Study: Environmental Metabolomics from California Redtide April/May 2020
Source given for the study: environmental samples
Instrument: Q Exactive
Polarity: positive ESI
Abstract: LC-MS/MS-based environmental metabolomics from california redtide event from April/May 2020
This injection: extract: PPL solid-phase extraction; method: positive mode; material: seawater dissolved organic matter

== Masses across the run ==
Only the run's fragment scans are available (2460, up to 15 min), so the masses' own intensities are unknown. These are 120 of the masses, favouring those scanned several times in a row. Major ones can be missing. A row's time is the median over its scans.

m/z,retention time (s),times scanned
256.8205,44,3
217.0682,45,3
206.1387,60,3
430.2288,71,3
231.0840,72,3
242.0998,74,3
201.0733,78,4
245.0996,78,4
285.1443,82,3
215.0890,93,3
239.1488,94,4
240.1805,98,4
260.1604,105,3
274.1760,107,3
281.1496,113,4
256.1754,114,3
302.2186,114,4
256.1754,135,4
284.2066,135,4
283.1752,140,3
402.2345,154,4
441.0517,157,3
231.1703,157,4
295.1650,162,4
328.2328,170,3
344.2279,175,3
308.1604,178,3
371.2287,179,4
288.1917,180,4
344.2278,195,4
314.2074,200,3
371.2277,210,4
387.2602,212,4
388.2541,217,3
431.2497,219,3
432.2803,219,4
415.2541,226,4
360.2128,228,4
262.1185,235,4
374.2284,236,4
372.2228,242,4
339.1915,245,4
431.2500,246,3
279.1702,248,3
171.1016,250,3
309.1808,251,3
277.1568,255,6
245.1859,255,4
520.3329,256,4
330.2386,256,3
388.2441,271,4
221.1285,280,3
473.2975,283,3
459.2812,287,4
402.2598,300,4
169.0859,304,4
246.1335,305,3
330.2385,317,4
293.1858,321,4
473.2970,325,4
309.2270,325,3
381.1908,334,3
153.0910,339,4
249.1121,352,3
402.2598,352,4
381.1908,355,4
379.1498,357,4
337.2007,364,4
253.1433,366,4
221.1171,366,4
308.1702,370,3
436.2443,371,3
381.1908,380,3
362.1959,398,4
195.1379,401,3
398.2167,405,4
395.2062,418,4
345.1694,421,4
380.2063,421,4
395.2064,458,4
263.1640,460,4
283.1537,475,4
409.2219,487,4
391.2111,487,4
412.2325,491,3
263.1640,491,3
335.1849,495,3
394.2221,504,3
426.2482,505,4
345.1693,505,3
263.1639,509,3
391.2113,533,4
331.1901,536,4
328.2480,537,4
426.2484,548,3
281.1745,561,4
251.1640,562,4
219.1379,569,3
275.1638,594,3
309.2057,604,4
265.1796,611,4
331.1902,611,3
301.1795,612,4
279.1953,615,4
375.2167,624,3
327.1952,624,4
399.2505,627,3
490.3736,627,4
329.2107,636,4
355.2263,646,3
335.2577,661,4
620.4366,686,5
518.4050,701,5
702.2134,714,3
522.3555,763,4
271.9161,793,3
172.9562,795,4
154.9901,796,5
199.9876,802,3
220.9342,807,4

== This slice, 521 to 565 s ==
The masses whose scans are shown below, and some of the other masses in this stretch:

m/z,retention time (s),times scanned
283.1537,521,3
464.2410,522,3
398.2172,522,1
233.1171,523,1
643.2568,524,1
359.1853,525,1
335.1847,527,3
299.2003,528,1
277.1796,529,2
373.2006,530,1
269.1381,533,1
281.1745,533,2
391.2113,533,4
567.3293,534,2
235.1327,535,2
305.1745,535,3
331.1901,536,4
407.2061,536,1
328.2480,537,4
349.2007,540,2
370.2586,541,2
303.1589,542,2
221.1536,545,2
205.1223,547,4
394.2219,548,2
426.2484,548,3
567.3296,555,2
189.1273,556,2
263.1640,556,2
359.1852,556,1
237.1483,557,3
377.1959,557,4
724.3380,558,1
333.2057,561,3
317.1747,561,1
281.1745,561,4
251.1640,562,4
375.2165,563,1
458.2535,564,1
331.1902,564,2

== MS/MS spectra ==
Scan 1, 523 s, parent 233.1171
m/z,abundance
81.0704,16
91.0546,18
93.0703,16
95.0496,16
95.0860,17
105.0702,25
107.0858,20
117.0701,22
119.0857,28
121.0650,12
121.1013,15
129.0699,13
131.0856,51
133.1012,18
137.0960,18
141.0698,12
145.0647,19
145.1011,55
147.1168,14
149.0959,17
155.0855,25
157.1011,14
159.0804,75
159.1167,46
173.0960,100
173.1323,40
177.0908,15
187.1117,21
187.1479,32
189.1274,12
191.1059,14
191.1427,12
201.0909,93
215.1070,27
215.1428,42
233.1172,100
Ion formula C14H17O3+; adduct and structure open.
Peak assignments:
233.1172 = precursor
215.1070 = C14H15O2+ (loss of H2O)
201.0909 = C13H13O2+ (loss of CH4O)
191.1059 = C12H15O2+ (loss of C2H2O)
189.1274 = C13H17O+ (loss of CO2)
187.1117 = C13H15O+ (loss of CH2O2)
177.0908 = C11H13O2+ (loss of C3H4O)
173.0960 = C12H13O+ (loss of C2H4O2)
159.1167 = C12H15+ (loss of C2H2O3)
159.0804 = C11H11O+ (loss of C3H6O2)
157.1011 = C12H13+ (loss of C2H4O3)
155.0855 = C12H11+ (loss of C2H6O3)
149.0959 = C10H13O+ (loss of C4H4O2)
147.1168 = C11H15+ (loss of C3H2O3)
145.0647 = C10H9O+ (loss of C4H8O2)
141.0698 = C11H9+ (loss of C3H8O3)
137.0960 = C9H13O+ (loss of C5H4O2)
129.0699 = C10H9+
121.0650 = C8H9O+
119.0857 = C9H11+
117.0701 = C9H9+
107.0858 = C8H11+
105.0702 = C8H9+
95.0860 = C7H11+
95.0496 = C6H7O+
93.0703 = C7H9+
91.0546 = C7H7+
81.0704 = C6H9+

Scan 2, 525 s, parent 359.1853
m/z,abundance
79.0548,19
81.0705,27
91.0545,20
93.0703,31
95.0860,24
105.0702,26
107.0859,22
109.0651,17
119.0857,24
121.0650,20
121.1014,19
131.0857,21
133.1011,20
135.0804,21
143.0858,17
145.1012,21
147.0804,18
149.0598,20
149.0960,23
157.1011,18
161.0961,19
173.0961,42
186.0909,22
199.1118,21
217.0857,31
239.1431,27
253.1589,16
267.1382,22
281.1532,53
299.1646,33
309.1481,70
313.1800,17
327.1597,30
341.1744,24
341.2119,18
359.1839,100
Ion formula C21H27O5+; adduct and structure open.
Peak assignments:
359.1839 = precursor
341.1744 = C21H25O4+ (loss of H2O)
327.1597 = C20H23O4+ (loss of CH4O)
313.1800 = C20H25O3+ (loss of CH2O2)
309.1481 = C20H21O3+
299.1646 = C19H23O3+ (loss of C2H4O2)
281.1532 = C19H21O2+ (loss of C2H6O3)
267.1382 = C18H19O2+ (loss of C3H8O3)
253.1589 = C18H21O+
239.1431 = C17H19O+
217.0857 = C13H13O3+
199.1118 = C14H15O+
173.0961 = C12H13O+
161.0961 = C11H13O+
157.1011 = C12H13+
149.0960 = C10H13O+
149.0598 = C9H9O2+
147.0804 = C10H11O+
143.0858 = C11H11+
121.0650 = C8H9O+
119.0857 = C9H11+
109.0651 = C7H9O+
107.0859 = C8H11+
105.0702 = C8H9+
95.0860 = C7H11+
93.0703 = C7H9+
91.0545 = C7H7+
81.0705 = C6H9+
79.0548 = C6H7+

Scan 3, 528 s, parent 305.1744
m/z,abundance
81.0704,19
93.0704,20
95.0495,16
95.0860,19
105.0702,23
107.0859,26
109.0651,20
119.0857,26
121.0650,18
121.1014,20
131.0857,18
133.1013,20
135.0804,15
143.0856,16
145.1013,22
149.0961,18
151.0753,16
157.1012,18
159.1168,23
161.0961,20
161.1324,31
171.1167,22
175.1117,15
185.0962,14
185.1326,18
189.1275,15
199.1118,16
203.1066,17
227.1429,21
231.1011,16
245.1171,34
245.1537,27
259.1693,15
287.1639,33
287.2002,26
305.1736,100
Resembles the [M+H]+ spectrum of parthenolide (C=C1C(=O)OC2C1CCC(C)=CCCC1(C)OC21, m/z 249.1485); the precursor differs by +C3H4O. (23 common, 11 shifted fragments) Ion C18H25O4+, neutral C18H24O4. The formula is firmer than the structure.
Peak assignments:
305.1736 = precursor
287.1639 = C18H23O3+ (loss of H2O)
259.1693 = C17H23O2+ (loss of CH2O2)
245.1537 = C16H21O2+ (loss of C2H4O2)
245.1171 = C15H17O3+ (loss of C3H8O)
231.1011 = C14H15O3+ (loss of C4H10O)
227.1429 = C16H19O+ (loss of C2H6O3)
203.1066 = C13H15O2+
199.1118 = C14H15O+
189.1275 = C13H17O+
185.1326 = C14H17+
185.0962 = C13H13O+
175.1117 = C12H15O+
171.1167 = C13H15+
161.1324 = C12H17+
161.0961 = C11H13O+
159.1168 = C12H15+
157.1012 = C12H13+
151.0753 = C9H11O2+
149.0961 = C10H13O+
143.0856 = C11H11+
121.0650 = C8H9O+
119.0857 = C9H11+
109.0651 = C7H9O+
107.0859 = C8H11+
105.0702 = C8H9+
95.0860 = C7H11+
93.0704 = C7H9+
81.0704 = C6H9+

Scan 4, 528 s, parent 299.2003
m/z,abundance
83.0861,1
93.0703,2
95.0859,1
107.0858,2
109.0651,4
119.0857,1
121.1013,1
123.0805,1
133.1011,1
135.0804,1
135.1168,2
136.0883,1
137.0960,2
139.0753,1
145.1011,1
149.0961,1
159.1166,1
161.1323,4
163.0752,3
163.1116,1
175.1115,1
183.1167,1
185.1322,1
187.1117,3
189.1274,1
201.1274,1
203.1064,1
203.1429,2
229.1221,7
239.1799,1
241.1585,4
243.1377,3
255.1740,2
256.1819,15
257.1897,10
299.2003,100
Ion formula C20H27O2+; adduct and structure open.
Peak assignments:
299.2003 = precursor
257.1897 = C18H25O+ (loss of C2H2O)
256.1819 = C18H24O+•
255.1740 = C18H23O+ (loss of C2H4O)
243.1377 = C16H19O2+ (loss of C4H8)
241.1585 = C17H21O+ (loss of C3H6O)
239.1799 = C18H23+ (loss of C2H4O2)
229.1221 = C15H17O2+ (loss of C5H10)
203.1429 = C14H19O+ (loss of C6H8O)
203.1064 = C13H15O2+ (loss of C7H12)
201.1274 = C14H17O+ (loss of C6H10O)
189.1274 = C13H17O+
187.1117 = C13H15O+
185.1322 = C14H17+
183.1167 = C14H15+
175.1115 = C12H15O+
163.1116 = C11H15O+
163.0752 = C10H11O2+
161.1323 = C12H17+
159.1166 = C12H15+
149.0961 = C10H13O+
139.0753 = C8H11O2+
137.0960 = C9H13O+
135.1168 = C10H15+
123.0805 = C8H11O+
119.0857 = C9H11+
109.0651 = C7H9O+
107.0858 = C8H11+
95.0859 = C7H11+
93.0703 = C7H9+
83.0861 = C6H11+

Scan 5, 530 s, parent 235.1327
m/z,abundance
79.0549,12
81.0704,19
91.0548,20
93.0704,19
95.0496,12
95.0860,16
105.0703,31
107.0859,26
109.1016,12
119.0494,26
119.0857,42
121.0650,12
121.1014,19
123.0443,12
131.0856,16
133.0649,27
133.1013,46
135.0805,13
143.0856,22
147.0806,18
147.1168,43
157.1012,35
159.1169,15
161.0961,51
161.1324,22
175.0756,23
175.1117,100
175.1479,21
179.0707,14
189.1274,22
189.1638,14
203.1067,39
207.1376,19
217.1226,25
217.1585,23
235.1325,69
Ion formula C14H19O3+; adduct and structure open.
Peak assignments:
235.1325 = precursor
217.1226 = C14H17O2+ (loss of H2O)
207.1376 = C13H19O2+ (loss of CO)
203.1067 = C13H15O2+ (loss of CH4O)
189.1274 = C13H17O+ (loss of CH2O2)
179.0707 = C10H11O3+ (loss of C4H8)
175.1117 = C12H15O+ (loss of C2H4O2)
175.0756 = C11H11O2+ (loss of C3H8O)
161.1324 = C12H17+ (loss of C2H2O3)
161.0961 = C11H13O+ (loss of C3H6O2)
159.1169 = C12H15+ (loss of C2H4O3)
157.1012 = C12H13+ (loss of C2H6O3)
147.1168 = C11H15+ (loss of C3H4O3)
147.0806 = C10H11O+ (loss of C4H8O2)
143.0856 = C11H11+ (loss of C3H8O3)
133.0649 = C9H9O+
123.0443 = C7H7O2+
121.0650 = C8H9O+
119.0857 = C9H11+
119.0494 = C8H7O+
109.1016 = C8H13+
107.0859 = C8H11+
105.0703 = C8H9+
95.0860 = C7H11+
95.0496 = C6H7O+
93.0704 = C7H9+
91.0548 = C7H7+
81.0704 = C6H9+
79.0549 = C6H7+

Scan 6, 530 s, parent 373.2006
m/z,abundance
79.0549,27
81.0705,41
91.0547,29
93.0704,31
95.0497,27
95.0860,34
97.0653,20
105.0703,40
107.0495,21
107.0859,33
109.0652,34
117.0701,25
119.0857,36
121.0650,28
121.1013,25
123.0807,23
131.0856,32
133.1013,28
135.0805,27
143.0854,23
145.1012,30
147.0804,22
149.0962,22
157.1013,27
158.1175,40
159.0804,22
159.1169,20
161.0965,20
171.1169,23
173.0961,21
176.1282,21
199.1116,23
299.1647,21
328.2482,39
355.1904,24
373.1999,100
Ion formula C22H29O5+; adduct and structure open.
Peak assignments:
373.1999 = precursor
355.1904 = C22H27O4+ (loss of H2O)
299.1647 = C19H23O3+ (loss of C3H6O2)
199.1116 = C14H15O+
173.0961 = C12H13O+
171.1169 = C13H15+
161.0965 = C11H13O+
159.1169 = C12H15+
159.0804 = C11H11O+
157.1013 = C12H13+
149.0962 = C10H13O+
147.0804 = C10H11O+
143.0854 = C11H11+
123.0807 = C8H11O+
121.0650 = C8H9O+
119.0857 = C9H11+
117.0701 = C9H9+
109.0652 = C7H9O+
107.0859 = C8H11+
107.0495 = C7H7O+
105.0703 = C8H9+
97.0653 = C6H9O+
95.0860 = C7H11+
95.0497 = C6H7O+
93.0704 = C7H9+
91.0547 = C7H7+
81.0705 = C6H9+
79.0549 = C6H7+

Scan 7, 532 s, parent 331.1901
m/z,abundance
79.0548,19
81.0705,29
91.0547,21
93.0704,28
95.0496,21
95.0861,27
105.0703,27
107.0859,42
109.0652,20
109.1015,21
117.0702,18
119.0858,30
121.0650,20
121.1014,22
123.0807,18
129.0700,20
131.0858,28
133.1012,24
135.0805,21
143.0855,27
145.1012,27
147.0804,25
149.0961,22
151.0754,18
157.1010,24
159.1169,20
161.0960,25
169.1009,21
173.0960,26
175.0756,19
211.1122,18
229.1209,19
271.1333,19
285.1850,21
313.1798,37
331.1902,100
Ion formula C20H27O4+; adduct and structure open.
Peak assignments:
331.1902 = precursor
313.1798 = C20H25O3+ (loss of H2O)
285.1850 = C19H25O2+ (loss of CH2O2)
271.1333 = C17H19O3+ (loss of C3H8O)
211.1122 = C15H15O+
175.0756 = C11H11O2+
173.0960 = C12H13O+
169.1009 = C13H13+
161.0960 = C11H13O+
159.1169 = C12H15+
157.1010 = C12H13+
151.0754 = C9H11O2+
149.0961 = C10H13O+
147.0804 = C10H11O+
143.0855 = C11H11+
129.0700 = C10H9+
123.0807 = C8H11O+
121.0650 = C8H9O+
119.0858 = C9H11+
117.0702 = C9H9+
109.1015 = C8H13+
109.0652 = C7H9O+
107.0859 = C8H11+
105.0703 = C8H9+
95.0861 = C7H11+
95.0496 = C6H7O+
93.0704 = C7H9+
91.0547 = C7H7+
81.0705 = C6H9+
79.0548 = C6H7+

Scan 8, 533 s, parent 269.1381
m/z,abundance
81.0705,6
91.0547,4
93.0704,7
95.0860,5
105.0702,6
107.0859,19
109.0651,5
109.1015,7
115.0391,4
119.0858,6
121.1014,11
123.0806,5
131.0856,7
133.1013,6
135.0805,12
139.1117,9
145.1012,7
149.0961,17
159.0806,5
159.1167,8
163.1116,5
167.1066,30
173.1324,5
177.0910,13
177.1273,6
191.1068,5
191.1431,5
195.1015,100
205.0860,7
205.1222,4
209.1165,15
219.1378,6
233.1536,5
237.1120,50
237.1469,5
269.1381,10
Ion C14H21O5+, likely [M+H]+ of C14H20O5; structure open.
Peak assignments:
269.1381 = precursor
237.1120 = C13H17O4+ (loss of CH4O)
209.1165 = C12H17O3+ (loss of C2H4O2)
205.1222 = C13H17O2+ (loss of CH2O2 + H2O)
205.0860 = C12H13O3+
195.1015 = C11H15O3+ (loss of C3H6O2)
191.1431 = C13H19O+ (loss of CH2O4)
191.1068 = C12H15O2+ (loss of C2H6O3)
177.1273 = C12H17O+ (loss of C2H4O4)
177.0910 = C11H13O2+ (loss of C3H8O3)
173.1324 = C13H17+ (loss of CH4O5)
167.1066 = C10H15O2+
163.1116 = C11H15O+
159.1167 = C12H15+
159.0806 = C11H11O+
149.0961 = C10H13O+
139.1117 = C9H15O+
123.0806 = C8H11O+
119.0858 = C9H11+
115.0391 = C5H7O3+
109.1015 = C8H13+
109.0651 = C7H9O+
107.0859 = C8H11+
105.0702 = C8H9+
95.0860 = C7H11+
93.0704 = C7H9+
91.0547 = C7H7+
81.0705 = C6H9+

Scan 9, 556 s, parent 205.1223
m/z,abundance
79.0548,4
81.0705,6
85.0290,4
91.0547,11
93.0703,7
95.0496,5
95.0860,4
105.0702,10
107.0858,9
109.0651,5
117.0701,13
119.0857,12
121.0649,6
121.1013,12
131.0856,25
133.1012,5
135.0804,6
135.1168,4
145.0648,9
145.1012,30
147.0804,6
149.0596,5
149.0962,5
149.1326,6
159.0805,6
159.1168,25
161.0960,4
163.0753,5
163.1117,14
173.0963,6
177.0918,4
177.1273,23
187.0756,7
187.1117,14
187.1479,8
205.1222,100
Ion formula C13H17O2+; adduct and structure open.
Peak assignments:
205.1222 = precursor
187.1117 = C13H15O+ (loss of H2O)
177.1273 = C12H17O+ (loss of CO)
177.0918 = C11H13O2+ (loss of C2H4)
173.0963 = C12H13O+ (loss of CH4O)
163.1117 = C11H15O+ (loss of C2H2O)
163.0753 = C10H11O2+ (loss of C3H6)
161.0960 = C11H13O+ (loss of C2H4O)
159.1168 = C12H15+ (loss of CH2O2)
159.0805 = C11H11O+ (loss of C2H6O)
149.1326 = C11H17+ (loss of C2O2)
149.0962 = C10H13O+ (loss of C3H4O)
149.0596 = C9H9O2+ (loss of C4H8)
147.0804 = C10H11O+ (loss of C3H6O)
145.0648 = C10H9O+ (loss of C3H8O)
135.1168 = C10H15+ (loss of C3H2O2)
121.0649 = C8H9O+ (loss of C5H8O)
119.0857 = C9H11+ (loss of C4H6O2)
117.0701 = C9H9+ (loss of C4H8O2)
109.0651 = C7H9O+ (loss of C6H8O)
107.0858 = C8H11+ (loss of C5H6O2)
105.0702 = C8H9+
95.0860 = C7H11+
95.0496 = C6H7O+
93.0703 = C7H9+
91.0547 = C7H7+
85.0290 = C4H5O2+
81.0705 = C6H9+
79.0548 = C6H7+

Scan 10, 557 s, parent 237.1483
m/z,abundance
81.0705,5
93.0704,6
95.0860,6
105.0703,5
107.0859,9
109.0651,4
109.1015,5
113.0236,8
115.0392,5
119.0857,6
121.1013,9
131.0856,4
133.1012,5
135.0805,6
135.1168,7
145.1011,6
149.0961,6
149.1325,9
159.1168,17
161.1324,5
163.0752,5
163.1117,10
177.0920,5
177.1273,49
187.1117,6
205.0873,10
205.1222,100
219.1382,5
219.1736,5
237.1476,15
Ion C14H21O3+, likely [M+H]+ of C14H20O3; structure open.
Peak assignments:
237.1476 = precursor
219.1382 = C14H19O2+ (loss of H2O)
205.1222 = C13H17O2+ (loss of CH4O)
187.1117 = C13H15O+
177.1273 = C12H17O+ (loss of C2H4O2)
177.0920 = C11H13O2+ (loss of C3H8O)
163.1117 = C11H15O+ (loss of C3H6O2)
163.0752 = C10H11O2+ (loss of C4H10O)
161.1324 = C12H17+ (loss of C2H4O3)
159.1168 = C12H15+ (loss of C2H6O3)
149.1325 = C11H17+ (loss of C3H4O3)
149.0961 = C10H13O+ (loss of C4H8O2)
135.1168 = C10H15+
119.0857 = C9H11+
115.0392 = C5H7O3+
113.0236 = C5H5O3+
109.1015 = C8H13+
109.0651 = C7H9O+
107.0859 = C8H11+
105.0703 = C8H9+
95.0860 = C7H11+
93.0704 = C7H9+
81.0705 = C6H9+

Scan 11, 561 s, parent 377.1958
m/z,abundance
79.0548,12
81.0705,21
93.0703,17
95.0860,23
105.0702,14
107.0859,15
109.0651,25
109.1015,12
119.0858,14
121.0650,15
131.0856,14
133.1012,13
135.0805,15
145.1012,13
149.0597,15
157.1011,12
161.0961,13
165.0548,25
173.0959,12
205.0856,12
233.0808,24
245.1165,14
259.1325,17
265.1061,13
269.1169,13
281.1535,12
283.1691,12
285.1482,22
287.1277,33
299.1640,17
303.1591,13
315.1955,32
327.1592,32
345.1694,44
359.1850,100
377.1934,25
Ion C21H29O6+, likely [M+H]+ of C21H28O6; structure open.
Peak assignments:
377.1934 = precursor
359.1850 = C21H27O5+ (loss of H2O)
345.1694 = C20H25O5+ (loss of CH4O)
327.1592 = C20H23O4+
315.1955 = C20H27O3+ (loss of CH2O3)
303.1591 = C18H23O4+ (loss of C3H6O2)
299.1640 = C19H23O3+ (loss of C2H6O3)
287.1277 = C17H19O4+ (loss of C4H10O2)
285.1482 = C18H21O3+ (loss of C3H8O3)
283.1691 = C19H23O2+ (loss of C2H6O4)
281.1535 = C19H21O2+
259.1325 = C16H19O3+
245.1165 = C15H17O3+
233.0808 = C13H13O4+
205.0856 = C12H13O3+
173.0959 = C12H13O+
165.0548 = C9H9O3+
161.0961 = C11H13O+
157.1011 = C12H13+
149.0597 = C9H9O2+
121.0650 = C8H9O+
119.0858 = C9H11+
109.1015 = C8H13+
109.0651 = C7H9O+
107.0859 = C8H11+
105.0702 = C8H9+
95.0860 = C7H11+
93.0703 = C7H9+
81.0705 = C6H9+
79.0548 = C6H7+

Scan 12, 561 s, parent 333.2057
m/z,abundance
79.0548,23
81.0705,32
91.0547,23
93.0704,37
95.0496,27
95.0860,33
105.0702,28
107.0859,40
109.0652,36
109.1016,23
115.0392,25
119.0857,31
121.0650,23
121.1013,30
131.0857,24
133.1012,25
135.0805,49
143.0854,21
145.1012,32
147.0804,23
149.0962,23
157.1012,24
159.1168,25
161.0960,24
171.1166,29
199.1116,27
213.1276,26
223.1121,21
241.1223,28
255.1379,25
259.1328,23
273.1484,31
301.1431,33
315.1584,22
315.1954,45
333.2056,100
Ion formula C20H29O4+; adduct and structure open.
Peak assignments:
333.2056 = precursor
315.1954 = C20H27O3+ (loss of H2O)
273.1484 = C17H21O3+ (loss of C3H8O)
259.1328 = C16H19O3+ (loss of C4H10O)
255.1379 = C17H19O2+
213.1276 = C15H17O+
199.1116 = C14H15O+
171.1166 = C13H15+
161.0960 = C11H13O+
159.1168 = C12H15+
157.1012 = C12H13+
149.0962 = C10H13O+
147.0804 = C10H11O+
143.0854 = C11H11+
121.0650 = C8H9O+
119.0857 = C9H11+
115.0392 = C5H7O3+
109.1016 = C8H13+
109.0652 = C7H9O+
107.0859 = C8H11+
105.0702 = C8H9+
95.0860 = C7H11+
95.0496 = C6H7O+
93.0704 = C7H9+
91.0547 = C7H7+
81.0705 = C6H9+
79.0548 = C6H7+

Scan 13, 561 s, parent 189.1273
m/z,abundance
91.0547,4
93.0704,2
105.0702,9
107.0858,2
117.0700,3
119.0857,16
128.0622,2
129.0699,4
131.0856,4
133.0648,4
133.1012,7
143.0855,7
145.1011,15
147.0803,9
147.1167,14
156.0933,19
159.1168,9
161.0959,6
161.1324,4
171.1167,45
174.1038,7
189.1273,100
Ion formula C13H17O+; adduct and structure open.
Peak assignments:
189.1273 = precursor
174.1038 = C12H14O+•
171.1167 = C13H15+ (loss of H2O)
161.1324 = C12H17+ (loss of CO)
161.0959 = C11H13O+ (loss of C2H4)
159.1168 = C12H15+ (loss of CH2O)
156.0933 = C12H12+•
147.1167 = C11H15+ (loss of C2H2O)
147.0803 = C10H11O+ (loss of C3H6)
143.0855 = C11H11+ (loss of C2H6O)
133.0648 = C9H9O+ (loss of C4H8)
129.0699 = C10H9+ (loss of C3H8O)
119.0857 = C9H11+ (loss of C4H6O)
117.0700 = C9H9+ (loss of C4H8O)
107.0858 = C8H11+ (loss of C5H6O)
105.0702 = C8H9+ (loss of C5H8O)
93.0704 = C7H9+ (loss of C6H8O)
91.0547 = C7H7+ (loss of C6H10O)

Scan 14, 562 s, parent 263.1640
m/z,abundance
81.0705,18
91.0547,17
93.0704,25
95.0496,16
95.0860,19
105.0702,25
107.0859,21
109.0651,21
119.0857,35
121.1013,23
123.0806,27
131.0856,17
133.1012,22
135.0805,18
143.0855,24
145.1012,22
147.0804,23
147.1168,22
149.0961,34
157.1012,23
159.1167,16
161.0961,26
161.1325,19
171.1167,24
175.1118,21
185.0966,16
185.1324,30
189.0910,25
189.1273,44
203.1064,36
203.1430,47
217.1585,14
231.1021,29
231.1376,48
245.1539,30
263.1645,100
Ion formula C16H23O3+; adduct and structure open.
Peak assignments:
263.1645 = precursor
245.1539 = C16H21O2+ (loss of H2O)
231.1376 = C15H19O2+ (loss of CH4O)
217.1585 = C15H21O+ (loss of CH2O2)
203.1430 = C14H19O+ (loss of C2H4O2)
203.1064 = C13H15O2+ (loss of C3H8O)
189.1273 = C13H17O+ (loss of C3H6O2)
189.0910 = C12H13O2+ (loss of C4H10O)
185.1324 = C14H17+ (loss of C2H6O3)
185.0966 = C13H13O+
175.1118 = C12H15O+ (loss of C4H8O2)
171.1167 = C13H15+ (loss of C3H8O3)
161.1325 = C12H17+
161.0961 = C11H13O+
159.1167 = C12H15+
157.1012 = C12H13+
149.0961 = C10H13O+
147.1168 = C11H15+
147.0804 = C10H11O+
143.0855 = C11H11+
123.0806 = C8H11O+
119.0857 = C9H11+
109.0651 = C7H9O+
107.0859 = C8H11+
105.0702 = C8H9+
95.0860 = C7H11+
95.0496 = C6H7O+
93.0704 = C7H9+
91.0547 = C7H7+
81.0705 = C6H9+

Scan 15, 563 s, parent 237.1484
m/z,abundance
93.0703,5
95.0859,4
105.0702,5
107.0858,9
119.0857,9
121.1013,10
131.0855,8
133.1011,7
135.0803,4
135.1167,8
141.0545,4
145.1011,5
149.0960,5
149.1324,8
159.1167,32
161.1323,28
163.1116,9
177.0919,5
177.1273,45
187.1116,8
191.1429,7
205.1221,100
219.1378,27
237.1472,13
Ion C14H21O3+, likely [M+H]+ of C14H20O3; structure open.
Peak assignments:
237.1472 = precursor
219.1378 = C14H19O2+ (loss of H2O)
205.1221 = C13H17O2+ (loss of CH4O)
191.1429 = C13H19O+ (loss of CH2O2)
187.1116 = C13H15O+
177.1273 = C12H17O+ (loss of C2H4O2)
177.0919 = C11H13O2+ (loss of C3H8O)
163.1116 = C11H15O+ (loss of C3H6O2)
161.1323 = C12H17+ (loss of C2H4O3)
159.1167 = C12H15+ (loss of C2H6O3)
149.1324 = C11H17+ (loss of C3H4O3)
149.0960 = C10H13O+ (loss of C4H8O2)
141.0545 = C7H9O3+ (loss of C7H12)
135.1167 = C10H15+
119.0857 = C9H11+
107.0858 = C8H11+
105.0702 = C8H9+
95.0859 = C7H11+
93.0703 = C7H9+

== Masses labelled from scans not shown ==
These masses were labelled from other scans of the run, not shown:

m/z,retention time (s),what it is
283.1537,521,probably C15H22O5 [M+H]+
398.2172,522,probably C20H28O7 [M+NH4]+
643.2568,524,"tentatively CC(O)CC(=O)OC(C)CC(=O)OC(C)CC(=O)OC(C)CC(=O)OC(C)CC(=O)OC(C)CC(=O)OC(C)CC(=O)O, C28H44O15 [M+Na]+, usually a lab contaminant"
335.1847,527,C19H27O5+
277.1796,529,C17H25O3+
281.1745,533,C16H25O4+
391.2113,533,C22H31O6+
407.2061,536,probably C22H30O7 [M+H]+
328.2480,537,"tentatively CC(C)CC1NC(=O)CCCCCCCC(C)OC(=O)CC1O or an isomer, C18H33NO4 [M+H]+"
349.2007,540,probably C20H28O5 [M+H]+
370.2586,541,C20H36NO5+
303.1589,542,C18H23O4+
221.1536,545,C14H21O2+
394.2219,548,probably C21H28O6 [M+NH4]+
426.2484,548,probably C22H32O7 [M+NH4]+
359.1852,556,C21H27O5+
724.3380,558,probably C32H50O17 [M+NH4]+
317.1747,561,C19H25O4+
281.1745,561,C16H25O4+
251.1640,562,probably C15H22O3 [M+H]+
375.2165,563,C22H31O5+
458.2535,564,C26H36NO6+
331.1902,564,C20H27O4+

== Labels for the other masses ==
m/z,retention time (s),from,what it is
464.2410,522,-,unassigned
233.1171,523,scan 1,C14H17O3+
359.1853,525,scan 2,C21H27O5+
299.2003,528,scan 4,C20H27O2+
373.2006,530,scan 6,C22H29O5+
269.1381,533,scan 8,probably C14H20O5 [M+H]+
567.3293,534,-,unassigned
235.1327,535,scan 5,C14H19O3+
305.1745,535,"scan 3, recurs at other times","probably C18H24O4 [M+H]+ (perhaps background, or a peak's tail)"
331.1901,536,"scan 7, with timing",probably [M+H-H2O]+ of the molecule that gives 349.2007 (C20H28O5)
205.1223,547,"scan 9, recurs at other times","C13H17O2+ (perhaps background, or a peak's tail)"
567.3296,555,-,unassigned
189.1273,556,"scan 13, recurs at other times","C13H17O+ (perhaps background, or a peak's tail)"
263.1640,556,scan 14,C16H23O3+
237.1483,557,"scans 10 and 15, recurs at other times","probably C14H20O3 [M+H]+ (perhaps background, or a peak's tail)"
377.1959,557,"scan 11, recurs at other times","probably C21H28O6 [M+H]+ (perhaps background, or a peak's tail)"
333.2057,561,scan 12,C20H29O4+

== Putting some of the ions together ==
- At 540 s, 2 masses probably come from one molecule, C20H28O5: 349.2007 [M+H]+ and 331.1901 [M+H-H2O]+.